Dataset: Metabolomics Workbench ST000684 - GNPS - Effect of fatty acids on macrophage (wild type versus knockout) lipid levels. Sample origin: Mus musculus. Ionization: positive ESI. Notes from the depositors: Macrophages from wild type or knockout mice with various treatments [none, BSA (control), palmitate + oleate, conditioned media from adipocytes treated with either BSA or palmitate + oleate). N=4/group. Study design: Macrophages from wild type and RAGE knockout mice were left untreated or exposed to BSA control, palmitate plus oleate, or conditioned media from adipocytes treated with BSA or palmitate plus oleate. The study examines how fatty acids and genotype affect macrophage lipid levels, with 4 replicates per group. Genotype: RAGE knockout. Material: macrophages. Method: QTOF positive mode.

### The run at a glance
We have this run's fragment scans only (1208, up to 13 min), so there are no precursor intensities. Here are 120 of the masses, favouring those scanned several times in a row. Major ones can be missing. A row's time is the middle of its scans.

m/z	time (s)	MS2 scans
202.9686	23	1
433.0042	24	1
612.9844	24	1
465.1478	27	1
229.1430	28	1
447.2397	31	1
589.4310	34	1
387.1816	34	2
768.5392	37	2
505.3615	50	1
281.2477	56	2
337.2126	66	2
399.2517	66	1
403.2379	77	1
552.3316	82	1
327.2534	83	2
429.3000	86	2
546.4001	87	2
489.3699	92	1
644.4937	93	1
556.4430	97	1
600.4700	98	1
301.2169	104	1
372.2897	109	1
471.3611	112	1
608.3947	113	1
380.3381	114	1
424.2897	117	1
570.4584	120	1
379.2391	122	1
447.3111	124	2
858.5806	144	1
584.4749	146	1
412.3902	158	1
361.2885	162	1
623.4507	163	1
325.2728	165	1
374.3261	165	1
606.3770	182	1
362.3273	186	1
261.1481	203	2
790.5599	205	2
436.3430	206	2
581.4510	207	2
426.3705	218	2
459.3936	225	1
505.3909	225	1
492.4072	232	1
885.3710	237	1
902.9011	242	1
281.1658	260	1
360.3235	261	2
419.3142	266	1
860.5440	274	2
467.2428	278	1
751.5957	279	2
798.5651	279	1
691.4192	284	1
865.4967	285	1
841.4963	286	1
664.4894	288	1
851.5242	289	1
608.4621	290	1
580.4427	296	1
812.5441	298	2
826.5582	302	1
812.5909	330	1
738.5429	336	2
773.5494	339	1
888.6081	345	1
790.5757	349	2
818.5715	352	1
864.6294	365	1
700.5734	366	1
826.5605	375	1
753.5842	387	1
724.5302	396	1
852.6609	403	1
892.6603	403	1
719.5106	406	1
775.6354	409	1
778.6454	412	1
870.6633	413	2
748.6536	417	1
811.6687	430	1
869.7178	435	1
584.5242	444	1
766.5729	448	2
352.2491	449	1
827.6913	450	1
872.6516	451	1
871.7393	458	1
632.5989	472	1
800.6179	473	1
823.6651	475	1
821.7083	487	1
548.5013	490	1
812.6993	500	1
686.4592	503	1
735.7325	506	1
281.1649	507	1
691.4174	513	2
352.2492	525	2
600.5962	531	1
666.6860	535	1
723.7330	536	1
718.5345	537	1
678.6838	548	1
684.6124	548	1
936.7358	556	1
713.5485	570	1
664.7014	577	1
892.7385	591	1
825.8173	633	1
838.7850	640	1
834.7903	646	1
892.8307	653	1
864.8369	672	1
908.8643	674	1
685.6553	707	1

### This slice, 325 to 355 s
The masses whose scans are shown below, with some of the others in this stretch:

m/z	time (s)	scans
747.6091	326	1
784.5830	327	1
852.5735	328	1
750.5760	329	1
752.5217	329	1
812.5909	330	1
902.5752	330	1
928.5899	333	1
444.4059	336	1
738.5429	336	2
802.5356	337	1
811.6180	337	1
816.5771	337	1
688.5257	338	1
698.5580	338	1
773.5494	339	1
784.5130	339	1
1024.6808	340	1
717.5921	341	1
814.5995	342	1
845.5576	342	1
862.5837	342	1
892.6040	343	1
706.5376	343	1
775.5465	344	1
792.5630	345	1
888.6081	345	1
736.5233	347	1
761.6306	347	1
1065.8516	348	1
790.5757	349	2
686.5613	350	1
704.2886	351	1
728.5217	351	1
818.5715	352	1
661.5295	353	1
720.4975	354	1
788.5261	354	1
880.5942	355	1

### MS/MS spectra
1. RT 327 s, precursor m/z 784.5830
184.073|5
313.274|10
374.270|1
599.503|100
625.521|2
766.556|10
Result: Ion formula probably C44H83NO8P+.
Annotated peaks: 184.073 = C5H15NO4P+; 313.274 = C19H37O3+; 599.503 = C39H67O4+

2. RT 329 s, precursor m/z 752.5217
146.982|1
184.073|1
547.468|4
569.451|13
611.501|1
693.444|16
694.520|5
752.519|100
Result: Likely formula C40H76NO8P ([M+Na]+, ion C40H76NNaO8P+). Likely class: Glycerophospholipids.
Annotated peaks: 146.982 = C2H5NaO4P+; 693.444 = C37H67NaO8P+ (C3H9N lost); 752.519 = C40H76NNaO8P+ precursor

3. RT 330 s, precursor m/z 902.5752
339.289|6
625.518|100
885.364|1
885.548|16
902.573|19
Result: Likely formula C47H81O13P ([M+NH4]+, ion C47H85NO13P+). Likely class: Glycerophospholipids.
Annotated peaks: 339.289 = C21H39O3+; 885.548 = C47H82O13P+ (NH3 lost); 902.573 = C47H85NO13P+ precursor

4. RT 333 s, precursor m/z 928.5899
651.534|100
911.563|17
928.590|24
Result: A weak lead: PI 40:6, C49H83O13P, [M+NH4]+. This scan alone may not settle the call.
Annotated peaks: 911.563 = C49H84O13P+ (NH3 lost); 928.590 = C49H87NO13P+ precursor

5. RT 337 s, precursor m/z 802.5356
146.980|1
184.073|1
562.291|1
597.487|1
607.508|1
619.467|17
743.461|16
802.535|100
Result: Probably PC 36:5, C44H78NO8P, as [M+Na]+.
Annotated peaks: 743.461 = C41H69NaO8P+ (C3H9N lost); 802.535 = C44H78NNaO8P+ precursor

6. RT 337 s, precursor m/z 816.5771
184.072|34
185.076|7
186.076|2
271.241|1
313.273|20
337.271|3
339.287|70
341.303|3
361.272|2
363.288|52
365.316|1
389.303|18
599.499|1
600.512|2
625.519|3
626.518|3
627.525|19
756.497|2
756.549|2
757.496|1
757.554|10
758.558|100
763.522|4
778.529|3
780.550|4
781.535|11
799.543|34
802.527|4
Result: The ion is C44H83NO10P+. Likely class: Glycerophospholipids.
Annotated peaks: 184.072 = C5H15NO4P+; 313.273 = C19H37O3+; 339.287 = C21H39O3+; 363.288 = C23H39O3+; 389.303 = C25H41O3+; 781.535 = C44H78O9P+ (H2O + NH3 lost); 799.543 = C44H80O10P+ (NH3 lost)

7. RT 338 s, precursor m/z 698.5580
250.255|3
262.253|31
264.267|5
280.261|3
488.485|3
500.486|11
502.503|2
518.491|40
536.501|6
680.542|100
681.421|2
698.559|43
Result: A weak lead: HexCer 34:2;O2, C40H75NO8, [M+H]+.
Annotated peaks: 262.253 = C18H32N+; 264.267 = C18H34N+; 500.486 = C34H62NO+; 518.491 = C34H64NO2+; 536.501 = C34H66NO3+; 680.542 = C40H74NO7+ (H2O lost); 698.559 = C40H76NO8+ precursor

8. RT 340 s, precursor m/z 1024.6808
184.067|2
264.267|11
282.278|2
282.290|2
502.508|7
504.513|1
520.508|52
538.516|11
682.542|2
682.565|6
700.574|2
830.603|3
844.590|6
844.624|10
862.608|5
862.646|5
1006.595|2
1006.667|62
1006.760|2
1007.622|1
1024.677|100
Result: Likely formula C52H97NO18 ([M+H]+, ion C52H98NO18+).
Possible structures for C52H97NO18 [M+H]+ (probability): CCCCCCCCCCCCCC=CC(O)C(COC1OC(CO)C(OC2OC(CO)C(OC3OC(CO)C(O)C(O)C3O)C(O)C2O)C(O)C1O)NC(=O)CCCCCCCCCCCCCCC: 0.27; iGb3Cer d18:1/16:0, CCCCCCCCCCCCCC=CC(O)C(COC1OC(CO)C(OC2OC(CO)C(O)C(OC3OC(CO)C(O)C(O)C3O)C2O)C(O)C1O)NC(=O)CCCCCCCCCCCCCCC: 0.07; CCCCCCCCCCCCCC=CC(O)C(COC1OC(COC2OC(COC3OC(CO)C(O)C(O)C3O)C(O)C(O)C2O)C(O)C(O)C1O)NC(=O)CCCCCCCCCCCCCCC: 0.04; other: 0.62
Annotated peaks: 264.267 = C18H34N+; 682.565 = C40H76NO7+; 830.603 = C45H84NO12+; 844.590 = C49H82NO10+; 844.624 = C50H86NO9+; 862.646 = C50H88NO10+; 1006.667 = C52H96NO17+ (H2O lost); 1024.677 = C52H98NO18+ precursor

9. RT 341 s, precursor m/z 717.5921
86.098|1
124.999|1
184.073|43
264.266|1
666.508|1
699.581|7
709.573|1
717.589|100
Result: Level 3: SM 35:1;O2 | C40H81N2O6P | [M+H]+. Only the total of carbons and double bonds is known.
Annotated peaks: 184.073 = C5H15NO4P+; 699.581 = C40H80N2O5P+ (H2O lost); 717.589 = C40H82N2O6P+ precursor

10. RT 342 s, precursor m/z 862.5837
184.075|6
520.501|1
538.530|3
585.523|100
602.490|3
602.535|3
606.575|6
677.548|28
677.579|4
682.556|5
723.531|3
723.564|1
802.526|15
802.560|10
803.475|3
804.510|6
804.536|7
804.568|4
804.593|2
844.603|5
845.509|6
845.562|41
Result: Probably PI O-36:4, C45H81O12P, as [M+NH4]+.
Annotated peaks: 184.075 = C12H10NO+; 585.523 = C39H69O3+; 677.548 = C38H78O7P+; 802.526 = C42H77NO11P+ (C3H8O lost); 802.560 = C43H81NO10P+ (C2H4O2 lost); 804.536 = C42H79NO11P+ (C3H6O lost)

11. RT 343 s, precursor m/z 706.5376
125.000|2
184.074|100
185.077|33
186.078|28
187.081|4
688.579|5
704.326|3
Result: PC 30:0, C38H76NO8P, [M+H]+; phosphatidylcholine by its class-specific fragments.
Annotated peaks: 184.074 = C5H15NO4P+

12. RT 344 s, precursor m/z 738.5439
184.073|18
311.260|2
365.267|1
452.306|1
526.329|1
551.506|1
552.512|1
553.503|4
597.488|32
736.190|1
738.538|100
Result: [M+H]+ of PC O-34:5, C42H76NO7P (rule-based lipid annotation).
Annotated peaks: 184.073 = C5H15NO4P+; 738.538 = C42H77NO7P+ precursor

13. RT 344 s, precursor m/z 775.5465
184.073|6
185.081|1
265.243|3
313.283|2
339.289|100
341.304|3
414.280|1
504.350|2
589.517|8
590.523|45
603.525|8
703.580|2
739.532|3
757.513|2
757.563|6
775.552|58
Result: Ion formula probably C42H80O10P+.
Annotated peaks: 339.289 = C21H39O3+; 589.517 = C38H69O4+; 775.552 = C42H80O10P+ precursor

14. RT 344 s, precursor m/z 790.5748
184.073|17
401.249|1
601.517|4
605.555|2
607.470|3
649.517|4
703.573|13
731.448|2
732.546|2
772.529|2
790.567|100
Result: Level 3: PC O-38:7 | C46H80NO7P | [M+H]+.
Annotated peaks: 184.073 = C5H15NO4P+; 601.517 = C39H69O4+; 790.567 = C46H81NO7P+ precursor

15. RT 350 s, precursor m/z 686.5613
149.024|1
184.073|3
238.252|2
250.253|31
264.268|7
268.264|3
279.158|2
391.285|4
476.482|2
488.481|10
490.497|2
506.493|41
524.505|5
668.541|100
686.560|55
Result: A weak lead: HexCer 33:1;O2, C39H75NO8, [M+H]+.
Annotated peaks: 250.253 = C17H32N+; 264.268 = C18H34N+; 488.481 = C33H62NO+; 506.493 = C33H64NO2+; 524.505 = C33H66NO3+; 668.541 = C39H74NO7+ (H2O lost); 686.560 = C39H76NO8+ precursor

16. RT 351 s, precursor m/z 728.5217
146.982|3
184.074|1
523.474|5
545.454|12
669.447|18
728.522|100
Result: Likely formula C38H76NO8P ([M+Na]+, ion C38H76NNaO8P+). Likely class: Glycerophospholipids.
Annotated peaks: 146.982 = C2H5NaO4P+; 523.474 = C33H63O4+; 669.447 = C35H67NaO8P+ (C3H9N lost); 728.522 = C38H76NNaO8P+ precursor

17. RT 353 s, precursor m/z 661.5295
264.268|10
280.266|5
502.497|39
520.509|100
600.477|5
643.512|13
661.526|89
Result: Probably PE-Cer 34:1;O2, C36H73N2O6P, as [M+H]+.
Annotated peaks: 264.268 = C18H34N+; 502.497 = C34H64NO+; 520.509 = C34H66NO2+; 600.477 = C34H67NO5P+ (C2H7NO lost); 661.526 = C36H74N2O6P+ precursor

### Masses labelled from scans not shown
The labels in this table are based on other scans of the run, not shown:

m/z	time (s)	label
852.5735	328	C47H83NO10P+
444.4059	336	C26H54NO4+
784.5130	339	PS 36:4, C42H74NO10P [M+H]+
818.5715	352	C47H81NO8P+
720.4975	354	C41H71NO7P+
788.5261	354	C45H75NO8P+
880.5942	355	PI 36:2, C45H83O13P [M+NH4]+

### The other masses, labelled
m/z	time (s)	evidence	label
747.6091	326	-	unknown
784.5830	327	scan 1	tentatively C44H83NO8P+
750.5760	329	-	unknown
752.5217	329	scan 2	probably C40H76NO8P [M+Na]+
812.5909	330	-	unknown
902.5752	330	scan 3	probably C47H81O13P [M+NH4]+
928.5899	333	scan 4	tentatively PI 40:6, C49H83O13P [M+NH4]+
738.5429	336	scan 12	PC O-34:5, C42H76NO7P [M+H]+
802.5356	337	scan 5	likely PC 36:5, C44H78NO8P [M+Na]+
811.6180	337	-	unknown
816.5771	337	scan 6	C44H83NO10P+
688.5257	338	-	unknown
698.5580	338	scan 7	tentatively HexCer 34:2;O2, C40H75NO8 [M+H]+
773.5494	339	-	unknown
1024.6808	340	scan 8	probably C52H97NO18 [M+H]+
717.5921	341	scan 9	SM 35:1;O2, C40H81N2O6P [M+H]+
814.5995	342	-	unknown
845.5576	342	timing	probably [M+H]+ of the molecule that gives 862.5837 (likely PI O-36:4)
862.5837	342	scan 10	likely PI O-36:4, C45H81O12P [M+NH4]+
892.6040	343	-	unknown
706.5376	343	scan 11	PC 30:0, C38H76NO8P [M+H]+
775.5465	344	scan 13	tentatively C42H80O10P+
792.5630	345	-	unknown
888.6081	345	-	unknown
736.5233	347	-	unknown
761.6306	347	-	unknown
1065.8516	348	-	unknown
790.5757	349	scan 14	PC O-38:7, C46H80NO7P [M+H]+
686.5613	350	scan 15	tentatively HexCer 33:1;O2, C39H75NO8 [M+H]+
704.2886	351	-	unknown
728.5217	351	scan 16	probably C38H76NO8P [M+Na]+
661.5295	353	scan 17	likely PE-Cer 34:1;O2, C36H73N2O6P [M+H]+

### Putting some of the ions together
- At 342 s, 2 masses probably come from one molecule, likely PI O-36:4 (C45H81O12P): 862.5837 [M+NH4]+ and 845.5576 [M+H]+.